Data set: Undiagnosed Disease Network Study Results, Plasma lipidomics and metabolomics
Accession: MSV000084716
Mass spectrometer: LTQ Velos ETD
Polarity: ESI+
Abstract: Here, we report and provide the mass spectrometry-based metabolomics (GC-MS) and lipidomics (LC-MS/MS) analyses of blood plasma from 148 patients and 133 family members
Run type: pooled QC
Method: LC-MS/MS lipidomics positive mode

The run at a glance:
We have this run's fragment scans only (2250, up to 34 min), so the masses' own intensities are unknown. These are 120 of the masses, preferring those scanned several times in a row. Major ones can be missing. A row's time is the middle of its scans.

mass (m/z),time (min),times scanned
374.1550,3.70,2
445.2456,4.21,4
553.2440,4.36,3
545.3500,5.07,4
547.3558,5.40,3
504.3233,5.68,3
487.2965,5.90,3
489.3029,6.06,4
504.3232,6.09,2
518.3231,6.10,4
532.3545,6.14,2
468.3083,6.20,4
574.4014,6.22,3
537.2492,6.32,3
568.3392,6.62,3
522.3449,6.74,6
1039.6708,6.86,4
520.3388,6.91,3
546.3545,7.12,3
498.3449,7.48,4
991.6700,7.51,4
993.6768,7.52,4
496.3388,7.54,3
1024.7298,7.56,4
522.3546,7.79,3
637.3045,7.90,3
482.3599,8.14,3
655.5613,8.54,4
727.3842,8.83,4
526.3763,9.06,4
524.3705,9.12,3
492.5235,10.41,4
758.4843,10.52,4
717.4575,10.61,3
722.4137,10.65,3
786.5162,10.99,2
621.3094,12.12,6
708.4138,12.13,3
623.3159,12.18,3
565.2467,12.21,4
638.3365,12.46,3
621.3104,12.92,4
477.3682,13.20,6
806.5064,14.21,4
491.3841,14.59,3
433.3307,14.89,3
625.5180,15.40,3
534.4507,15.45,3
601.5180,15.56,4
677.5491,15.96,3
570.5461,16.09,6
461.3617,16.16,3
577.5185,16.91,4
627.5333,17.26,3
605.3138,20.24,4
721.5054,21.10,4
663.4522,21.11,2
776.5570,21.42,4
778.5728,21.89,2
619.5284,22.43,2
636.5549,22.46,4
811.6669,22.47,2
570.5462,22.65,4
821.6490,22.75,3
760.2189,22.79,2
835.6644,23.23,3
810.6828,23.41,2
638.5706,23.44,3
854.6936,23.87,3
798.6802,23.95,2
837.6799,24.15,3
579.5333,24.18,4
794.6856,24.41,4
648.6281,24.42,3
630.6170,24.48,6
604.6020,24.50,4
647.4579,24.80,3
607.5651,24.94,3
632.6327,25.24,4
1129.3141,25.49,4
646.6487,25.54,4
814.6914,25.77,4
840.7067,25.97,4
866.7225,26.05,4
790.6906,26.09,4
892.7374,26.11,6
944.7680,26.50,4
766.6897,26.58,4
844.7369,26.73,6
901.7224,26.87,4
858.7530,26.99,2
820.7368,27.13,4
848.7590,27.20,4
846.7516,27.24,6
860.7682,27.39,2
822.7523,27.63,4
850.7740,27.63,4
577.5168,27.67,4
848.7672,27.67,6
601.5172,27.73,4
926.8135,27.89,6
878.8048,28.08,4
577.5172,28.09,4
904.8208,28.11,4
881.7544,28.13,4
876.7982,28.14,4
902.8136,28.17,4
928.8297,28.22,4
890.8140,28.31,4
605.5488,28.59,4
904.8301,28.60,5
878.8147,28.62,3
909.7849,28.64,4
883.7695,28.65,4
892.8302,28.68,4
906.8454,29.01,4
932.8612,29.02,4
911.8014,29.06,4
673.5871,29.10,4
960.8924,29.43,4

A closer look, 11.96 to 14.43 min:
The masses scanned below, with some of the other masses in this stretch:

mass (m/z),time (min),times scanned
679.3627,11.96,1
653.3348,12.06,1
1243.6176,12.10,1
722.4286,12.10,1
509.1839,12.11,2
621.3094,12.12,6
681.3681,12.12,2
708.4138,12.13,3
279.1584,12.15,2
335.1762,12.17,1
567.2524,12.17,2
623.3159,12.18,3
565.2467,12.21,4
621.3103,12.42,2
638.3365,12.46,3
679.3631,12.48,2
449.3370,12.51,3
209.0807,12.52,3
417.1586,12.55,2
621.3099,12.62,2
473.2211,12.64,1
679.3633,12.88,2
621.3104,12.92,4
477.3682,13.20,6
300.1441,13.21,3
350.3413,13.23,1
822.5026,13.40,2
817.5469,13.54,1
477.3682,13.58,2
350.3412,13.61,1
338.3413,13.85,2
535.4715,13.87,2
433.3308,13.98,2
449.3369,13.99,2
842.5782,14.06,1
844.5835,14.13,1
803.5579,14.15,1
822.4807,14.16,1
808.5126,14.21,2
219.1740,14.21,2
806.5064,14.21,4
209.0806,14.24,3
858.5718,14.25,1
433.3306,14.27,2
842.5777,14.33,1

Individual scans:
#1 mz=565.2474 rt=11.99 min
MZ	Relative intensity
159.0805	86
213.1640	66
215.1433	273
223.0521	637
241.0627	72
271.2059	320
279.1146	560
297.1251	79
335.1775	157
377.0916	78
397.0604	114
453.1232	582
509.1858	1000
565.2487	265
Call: Best ion formula, uncertain: C29H43O7P2+. Estimated probability 0.58.
Fragment ions: m/z 159.0805 C11H11O+; m/z 213.1640 C16H21+; m/z 215.1433 C15H19O+; m/z 223.0521 C11H12O3P+; m/z 241.0627 C11H14O4P+; m/z 271.2059 C19H27O+; m/z 279.1146 C15H20O3P+; m/z 297.1251 C15H22O4P+; m/z 335.1775 C19H28O3P+; m/z 377.0916 C15H23O7P2+; m/z 397.0604 C17H19O7P2+; m/z 453.1232 C21H27O7P2+; m/z 509.1858 C25H35O7P2+ (C4H8 lost); m/z 565.2487 C29H43O7P2+ precursor

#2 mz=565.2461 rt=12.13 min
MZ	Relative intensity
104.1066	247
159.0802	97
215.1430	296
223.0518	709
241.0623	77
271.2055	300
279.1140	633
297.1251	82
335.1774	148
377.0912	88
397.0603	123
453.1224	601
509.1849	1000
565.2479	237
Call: Best ion formula, uncertain: C29H43O7P2+. Estimated probability 0.58.
Fragment ions: m/z 159.0802 C11H11O+; m/z 215.1430 C15H19O+; m/z 223.0518 C11H12O3P+; m/z 241.0623 C11H14O4P+; m/z 271.2055 C19H27O+; m/z 279.1140 C15H20O3P+; m/z 297.1251 C15H22O4P+; m/z 335.1774 C19H28O3P+; m/z 377.0912 C15H23O7P2+; m/z 397.0603 C17H19O7P2+; m/z 453.1224 C21H27O7P2+; m/z 509.1849 C25H35O7P2+ (C4H8 lost); m/z 565.2479 C29H43O7P2+ precursor

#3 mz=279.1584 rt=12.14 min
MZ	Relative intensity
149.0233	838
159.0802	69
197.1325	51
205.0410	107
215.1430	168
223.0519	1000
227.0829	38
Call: Composition C16H23O4+; not identified further.

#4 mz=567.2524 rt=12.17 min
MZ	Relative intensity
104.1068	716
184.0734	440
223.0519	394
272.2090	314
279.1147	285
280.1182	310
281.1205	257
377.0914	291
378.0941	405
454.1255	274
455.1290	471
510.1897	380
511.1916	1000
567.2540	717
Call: Precursor loses C4H8 to 511.1916. Low-mass fragments fit 104.1068 C5H14NO+. Commonly read as 104.1068 (choline), though other structures fit. No formula scored well. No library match.

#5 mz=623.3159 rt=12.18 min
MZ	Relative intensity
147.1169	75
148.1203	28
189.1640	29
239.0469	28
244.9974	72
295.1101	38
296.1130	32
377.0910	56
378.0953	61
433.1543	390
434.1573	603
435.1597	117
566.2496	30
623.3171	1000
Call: Best ion formula, uncertain: C33H51O7P2+. What was isolated is the M+2 isotope of that ion.

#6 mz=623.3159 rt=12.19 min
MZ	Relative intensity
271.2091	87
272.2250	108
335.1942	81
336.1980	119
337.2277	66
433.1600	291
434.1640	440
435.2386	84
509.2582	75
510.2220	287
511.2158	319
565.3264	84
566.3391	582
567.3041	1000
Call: Best ion formula, uncertain: C33H51O7P2+. What was isolated is the M+2 isotope of that ion.

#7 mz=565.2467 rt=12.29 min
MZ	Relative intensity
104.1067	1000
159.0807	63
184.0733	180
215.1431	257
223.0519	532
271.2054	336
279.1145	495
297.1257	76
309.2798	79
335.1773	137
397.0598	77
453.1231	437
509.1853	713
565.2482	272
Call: Precursor loses C4H8 to 509.1853. Low-mass fragments fit 104.1067 C5H14NO+. Commonly read as 104.1067 (choline), though other structures fit. No formula scored well. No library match.

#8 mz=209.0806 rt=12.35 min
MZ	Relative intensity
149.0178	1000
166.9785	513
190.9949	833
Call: Composition C11H13O4+; not identified further. This scan alone may not settle the call. Much of the strong signal is not assigned to this ion.

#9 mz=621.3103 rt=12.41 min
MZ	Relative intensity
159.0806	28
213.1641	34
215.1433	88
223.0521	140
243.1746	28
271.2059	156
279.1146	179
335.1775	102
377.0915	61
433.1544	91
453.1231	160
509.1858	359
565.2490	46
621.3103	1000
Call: Ion C33H51O7P2+, likely [M+H]+ of C33H50O7P2; structure open. Estimated probability 0.96. Likely class: Benzene and substituted derivatives.
Fragment ions: m/z 159.0806 C11H11O+; m/z 213.1641 C16H21+; m/z 215.1433 C15H19O+; m/z 223.0521 C11H12O3P+; m/z 243.1746 C17H23O+; m/z 271.2059 C19H27O+; m/z 279.1146 C15H20O3P+; m/z 377.0915 C15H23O7P2+; m/z 433.1544 C19H31O7P2+; m/z 453.1231 C21H27O7P2+; m/z 509.1858 C25H35O7P2+; m/z 565.2490 C29H43O7P2+ (C4H8 lost); m/z 621.3103 C33H51O7P2+ precursor

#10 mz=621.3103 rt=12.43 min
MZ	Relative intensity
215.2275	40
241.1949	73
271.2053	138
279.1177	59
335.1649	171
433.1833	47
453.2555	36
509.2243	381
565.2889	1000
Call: Composition C33H51O7P2+; not identified further. This scan alone may not settle the call.

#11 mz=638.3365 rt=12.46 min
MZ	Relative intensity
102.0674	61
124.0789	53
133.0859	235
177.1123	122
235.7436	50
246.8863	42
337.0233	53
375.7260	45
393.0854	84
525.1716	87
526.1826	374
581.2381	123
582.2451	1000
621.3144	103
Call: Appears at about the same time as scan 9, and together they fit one molecule, C33H50O7P2, as [M+H]+ there and [M+NH4]+ here. The ion is then C33H54NO7P2+.

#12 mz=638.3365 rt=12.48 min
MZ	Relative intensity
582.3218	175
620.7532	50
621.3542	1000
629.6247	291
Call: Appears at about the same time as scan 9, and the two masses fit one molecule, C33H50O7P2, as [M+H]+ there and [M+NH4]+ here. That would make the ion C33H54NO7P2+.

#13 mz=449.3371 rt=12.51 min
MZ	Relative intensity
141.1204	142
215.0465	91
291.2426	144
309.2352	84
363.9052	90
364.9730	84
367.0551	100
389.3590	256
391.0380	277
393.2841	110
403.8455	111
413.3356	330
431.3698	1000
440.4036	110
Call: Best ion formula, uncertain: C26H45N2O4+. This scan alone may not settle the call. Much of the strong signal is not assigned to this ion.

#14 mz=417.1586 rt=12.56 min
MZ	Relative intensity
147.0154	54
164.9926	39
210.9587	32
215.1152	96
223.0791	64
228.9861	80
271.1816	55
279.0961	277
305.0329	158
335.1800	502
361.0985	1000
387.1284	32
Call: Best ion formula, uncertain: C19H31O6P2+. This scan alone may not settle the call.

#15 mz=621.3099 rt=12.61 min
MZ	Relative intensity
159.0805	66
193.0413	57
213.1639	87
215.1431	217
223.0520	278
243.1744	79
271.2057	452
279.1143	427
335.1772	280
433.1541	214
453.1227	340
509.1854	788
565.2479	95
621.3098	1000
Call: Ion C33H51O7P2+, likely [M+H]+ of C33H50O7P2; structure open. Estimated probability 0.96. Likely class: Benzene and substituted derivatives.
Fragment ions: m/z 159.0805 C11H11O+; m/z 213.1639 C16H21+; m/z 215.1431 C15H19O+; m/z 223.0520 C11H12O3P+; m/z 243.1744 C17H23O+; m/z 271.2057 C19H27O+; m/z 279.1143 C15H20O3P+; m/z 335.1772 C19H28O3P+; m/z 433.1541 C19H31O7P2+; m/z 453.1227 C21H27O7P2+; m/z 509.1854 C25H35O7P2+; m/z 565.2479 C29H43O7P2+ (C4H8 lost); m/z 621.3098 C33H51O7P2+ precursor

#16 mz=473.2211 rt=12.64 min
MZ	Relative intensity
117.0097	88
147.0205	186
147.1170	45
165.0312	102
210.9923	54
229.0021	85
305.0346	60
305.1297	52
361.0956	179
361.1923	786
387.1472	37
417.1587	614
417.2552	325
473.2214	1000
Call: Precursor loses C4H8 to 417.1587. Low-mass fragments fit 147.1170 C11H15+. No formula scored well. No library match.

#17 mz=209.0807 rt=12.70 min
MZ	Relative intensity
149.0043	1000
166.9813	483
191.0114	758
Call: Composition C11H13O4+; not identified further. This scan alone may not settle the call. Much of the strong signal is not assigned to this ion.

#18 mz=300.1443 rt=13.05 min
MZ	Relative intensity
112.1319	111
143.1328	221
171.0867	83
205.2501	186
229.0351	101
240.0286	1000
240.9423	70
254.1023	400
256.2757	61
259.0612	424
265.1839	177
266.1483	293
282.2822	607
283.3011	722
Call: Precursor loses C2H6O to 254.1023. No formula scored well. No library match.

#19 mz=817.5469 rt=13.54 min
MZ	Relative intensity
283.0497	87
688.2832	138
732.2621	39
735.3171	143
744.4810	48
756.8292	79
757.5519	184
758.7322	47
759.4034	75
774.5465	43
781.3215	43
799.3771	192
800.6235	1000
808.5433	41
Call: Best ion formula, uncertain: C48H73N4O7+. Another ion of the same compound would help confirm this. Much of the strong signal is not assigned to this ion.

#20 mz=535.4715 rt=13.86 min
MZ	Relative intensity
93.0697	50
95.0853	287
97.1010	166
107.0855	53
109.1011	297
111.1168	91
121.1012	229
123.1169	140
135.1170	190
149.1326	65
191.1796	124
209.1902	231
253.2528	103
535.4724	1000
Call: Composition C34H63O4+; not identified further. Estimated probability 0.95. Likely class: Glycerolipids.
Fragment ions: m/z 93.0697 C7H9+; m/z 95.0853 C7H11+; m/z 97.1010 C7H13+; m/z 107.0855 C8H11+; m/z 109.1011 C8H13+; m/z 111.1168 C8H15+; m/z 121.1012 C9H13+; m/z 123.1169 C9H15+; m/z 135.1170 C10H15+; m/z 149.1326 C11H17+; m/z 191.1796 C14H23+; m/z 209.1902 C14H25O+; m/z 253.2528 C17H33O+; m/z 535.4724 C34H63O4+ precursor

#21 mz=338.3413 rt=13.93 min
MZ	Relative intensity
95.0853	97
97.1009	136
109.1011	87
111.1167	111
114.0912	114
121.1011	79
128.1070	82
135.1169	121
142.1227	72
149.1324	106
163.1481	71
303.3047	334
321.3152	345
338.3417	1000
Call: Lipid FA 22:1 amide (C22H43NO, [M+H]+), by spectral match. Class: fatty acid amide.
Fragment ions: m/z 97.1009 C7H13+; m/z 109.1011 C8H13+; m/z 111.1167 C8H15+; m/z 114.0912 C6H12NO+; m/z 121.1011 C9H13+; m/z 128.1070 C7H14NO+; m/z 135.1169 C10H15+; m/z 142.1227 C8H16NO+; m/z 149.1324 C11H17+; m/z 163.1481 C12H19+; m/z 303.3047 C22H39+ (H2O + NH3 lost); m/z 321.3152 C22H41O+ (NH3 lost); m/z 338.3417 C22H44NO+ precursor

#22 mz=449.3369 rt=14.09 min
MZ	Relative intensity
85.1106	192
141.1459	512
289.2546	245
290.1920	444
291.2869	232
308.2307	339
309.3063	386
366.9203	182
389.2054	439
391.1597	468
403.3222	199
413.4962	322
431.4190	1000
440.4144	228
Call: Best ion formula, uncertain: C26H45N2O4+. This scan alone may not settle the call. Much of the strong signal is not assigned to this ion.

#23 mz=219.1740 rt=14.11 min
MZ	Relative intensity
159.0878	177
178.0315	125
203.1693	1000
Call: Best ion formula, uncertain: C15H23O+. This scan alone may not settle the call. Much of the strong signal is not assigned to this ion.

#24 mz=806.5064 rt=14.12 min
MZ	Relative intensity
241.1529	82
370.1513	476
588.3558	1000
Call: Ion C48H69N3NaO6+, likely [M+Na]+ of C48H69N3O6; structure open. Estimated probability 0.75. Likely class: Benzene and substituted derivatives. This scan alone may not settle the call.
Fragment ions: m/z 241.1529 C10H22N2NaO3+; m/z 370.1513 C21H21N3NaO2+; m/z 588.3558 C37H47N3NaO2+

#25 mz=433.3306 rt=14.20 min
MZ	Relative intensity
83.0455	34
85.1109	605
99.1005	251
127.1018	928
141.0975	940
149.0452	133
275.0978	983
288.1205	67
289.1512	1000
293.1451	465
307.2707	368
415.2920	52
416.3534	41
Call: Best ion formula, uncertain: C27H45O4+. This scan alone may not settle the call. Much of the strong signal is not assigned to this ion.

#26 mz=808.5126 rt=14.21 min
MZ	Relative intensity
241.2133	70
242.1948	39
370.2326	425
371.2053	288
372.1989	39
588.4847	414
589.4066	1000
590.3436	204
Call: Best ion formula, uncertain: C48H69N3NaO6+. What was isolated is the M+2 isotope of that ion. Estimated probability 0.64.

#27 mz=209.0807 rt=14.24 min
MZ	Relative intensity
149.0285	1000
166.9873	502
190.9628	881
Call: Best ion formula, uncertain: C11H13O4+. This scan alone may not settle the call. Much of the strong signal is not assigned to this ion.

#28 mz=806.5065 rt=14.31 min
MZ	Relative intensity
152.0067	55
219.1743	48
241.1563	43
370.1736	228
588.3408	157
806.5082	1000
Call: [M+Na]+ of C48H69N3O6; a weak lead is CC(C)Cc1cc(Cn2c(=O)n(Cc3cc(CC(C)C)c(O)c(C(C)(C)C)c3)c(=O)n(Cc3cc(CC(C)C)c(O)c(C(C)(C)C)c3)c2=O)cc(C(C)(C)C)c1O or something close to it. Estimated probability 0.51. Likely class: Benzene and substituted derivatives.
Fragment ions: m/z 152.0067 C3H3N3NaO3+; m/z 219.1743 C15H23O+; m/z 241.1563 C15H22NaO+; m/z 370.1736 C18H25N3NaO4+; m/z 806.5082 C48H69N3NaO6+ precursor

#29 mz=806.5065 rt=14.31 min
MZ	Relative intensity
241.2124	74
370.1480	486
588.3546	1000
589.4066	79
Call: Ion C48H69N3NaO6+, likely [M+Na]+ of C48H69N3O6; structure open. Estimated probability 0.75. Likely class: Benzene and substituted derivatives. This scan alone may not settle the call.
Fragment ions: m/z 588.3546 C37H47N3NaO2+

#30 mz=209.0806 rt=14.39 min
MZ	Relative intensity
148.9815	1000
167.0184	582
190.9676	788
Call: Best ion formula, uncertain: C11H13O4+. Much of the strong signal is not assigned to this ion.

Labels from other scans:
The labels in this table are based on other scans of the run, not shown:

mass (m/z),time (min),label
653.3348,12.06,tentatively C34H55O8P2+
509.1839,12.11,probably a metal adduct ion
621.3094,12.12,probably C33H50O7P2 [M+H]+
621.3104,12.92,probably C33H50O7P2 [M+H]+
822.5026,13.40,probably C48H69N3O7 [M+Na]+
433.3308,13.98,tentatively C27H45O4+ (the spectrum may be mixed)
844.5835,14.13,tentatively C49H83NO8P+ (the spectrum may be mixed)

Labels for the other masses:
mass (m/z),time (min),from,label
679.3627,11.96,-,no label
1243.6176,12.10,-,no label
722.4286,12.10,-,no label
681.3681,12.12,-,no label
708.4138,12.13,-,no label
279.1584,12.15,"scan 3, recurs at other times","probably C16H23O4+ (perhaps background, or a peak's tail)"
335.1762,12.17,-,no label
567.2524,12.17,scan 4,no label
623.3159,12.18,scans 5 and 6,perhaps an isotope peak of C33H51O7P2+
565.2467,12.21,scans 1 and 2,tentatively C29H43O7P2+
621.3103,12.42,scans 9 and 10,probably C33H50O7P2 [M+H]+
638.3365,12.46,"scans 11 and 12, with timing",probably [M+NH4]+ of the molecule that gives 621.3103 (C33H50O7P2)
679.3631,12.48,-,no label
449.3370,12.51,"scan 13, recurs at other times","tentatively C26H45N2O4+ (the spectrum may be mixed) (perhaps background, or a peak's tail)"
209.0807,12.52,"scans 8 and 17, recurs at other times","probably C11H13O4+ (the spectrum may be mixed) (perhaps background, or a peak's tail)"
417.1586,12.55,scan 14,tentatively C19H31O6P2+
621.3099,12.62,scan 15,probably C33H50O7P2 [M+H]+
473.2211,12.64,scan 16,no label
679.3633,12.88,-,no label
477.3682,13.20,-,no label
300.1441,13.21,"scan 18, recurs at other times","no label (perhaps background, or a peak's tail)"
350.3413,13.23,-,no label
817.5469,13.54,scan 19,tentatively C48H73N4O7+ (the spectrum may be mixed)
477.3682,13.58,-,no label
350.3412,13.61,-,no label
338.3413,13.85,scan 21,"putatively FA 22:1 amide, C22H43NO [M+H]+, usually a lab contaminant"
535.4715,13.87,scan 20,C34H63O4+
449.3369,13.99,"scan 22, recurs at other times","tentatively C26H45N2O4+ (the spectrum may be mixed) (perhaps background, or a peak's tail)"
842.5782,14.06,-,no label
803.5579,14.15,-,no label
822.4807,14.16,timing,"probably [M+K]+ of the molecule that gives 806.5064 (C48H69N3O6), usually a lab contaminant"
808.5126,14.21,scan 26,perhaps an isotope peak of C48H69N3NaO6+
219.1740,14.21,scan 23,tentatively C15H23O+ (the spectrum may be mixed)
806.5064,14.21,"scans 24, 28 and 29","tentatively CC(C)Cc1cc(Cn2c(=O)n(Cc3cc(CC(C)C)c(O)c(C(C)(C)C)c3)c(=O)n(Cc3cc(CC(C)C)c(O)c(C(C)(C)C)c3)c2=O)cc(C(C)(C)C)c1O or an isomer, C48H69N3O6 [M+Na]+, usually a lab contaminant"
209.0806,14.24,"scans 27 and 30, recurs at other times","tentatively C11H13O4+ (the spectrum may be mixed) (perhaps background, or a peak's tail)"
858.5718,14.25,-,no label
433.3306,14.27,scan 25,tentatively C27H45O4+ (the spectrum may be mixed)
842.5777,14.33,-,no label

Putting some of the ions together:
- At 12.42 min, 2 masses probably come from one molecule, C33H50O7P2: 621.3103 [M+H]+ and 638.3365 [M+NH4]+.
- At 14.21 min, 2 masses probably come from one molecule, tentatively CC(C)Cc1cc(Cn2c(=O)n(Cc3cc(CC(C)C)c(O)c(C(C)(C)C)c3)c(=O)n(Cc3cc(CC(C)C)c(O)c(C(C)(C)C)c3)c2=O)cc(C(C)(C)C)c1O or an isomer (C48H69N3O6), usually a lab contaminant: 806.5064 [M+Na]+ and 822.4807 [M+K]+.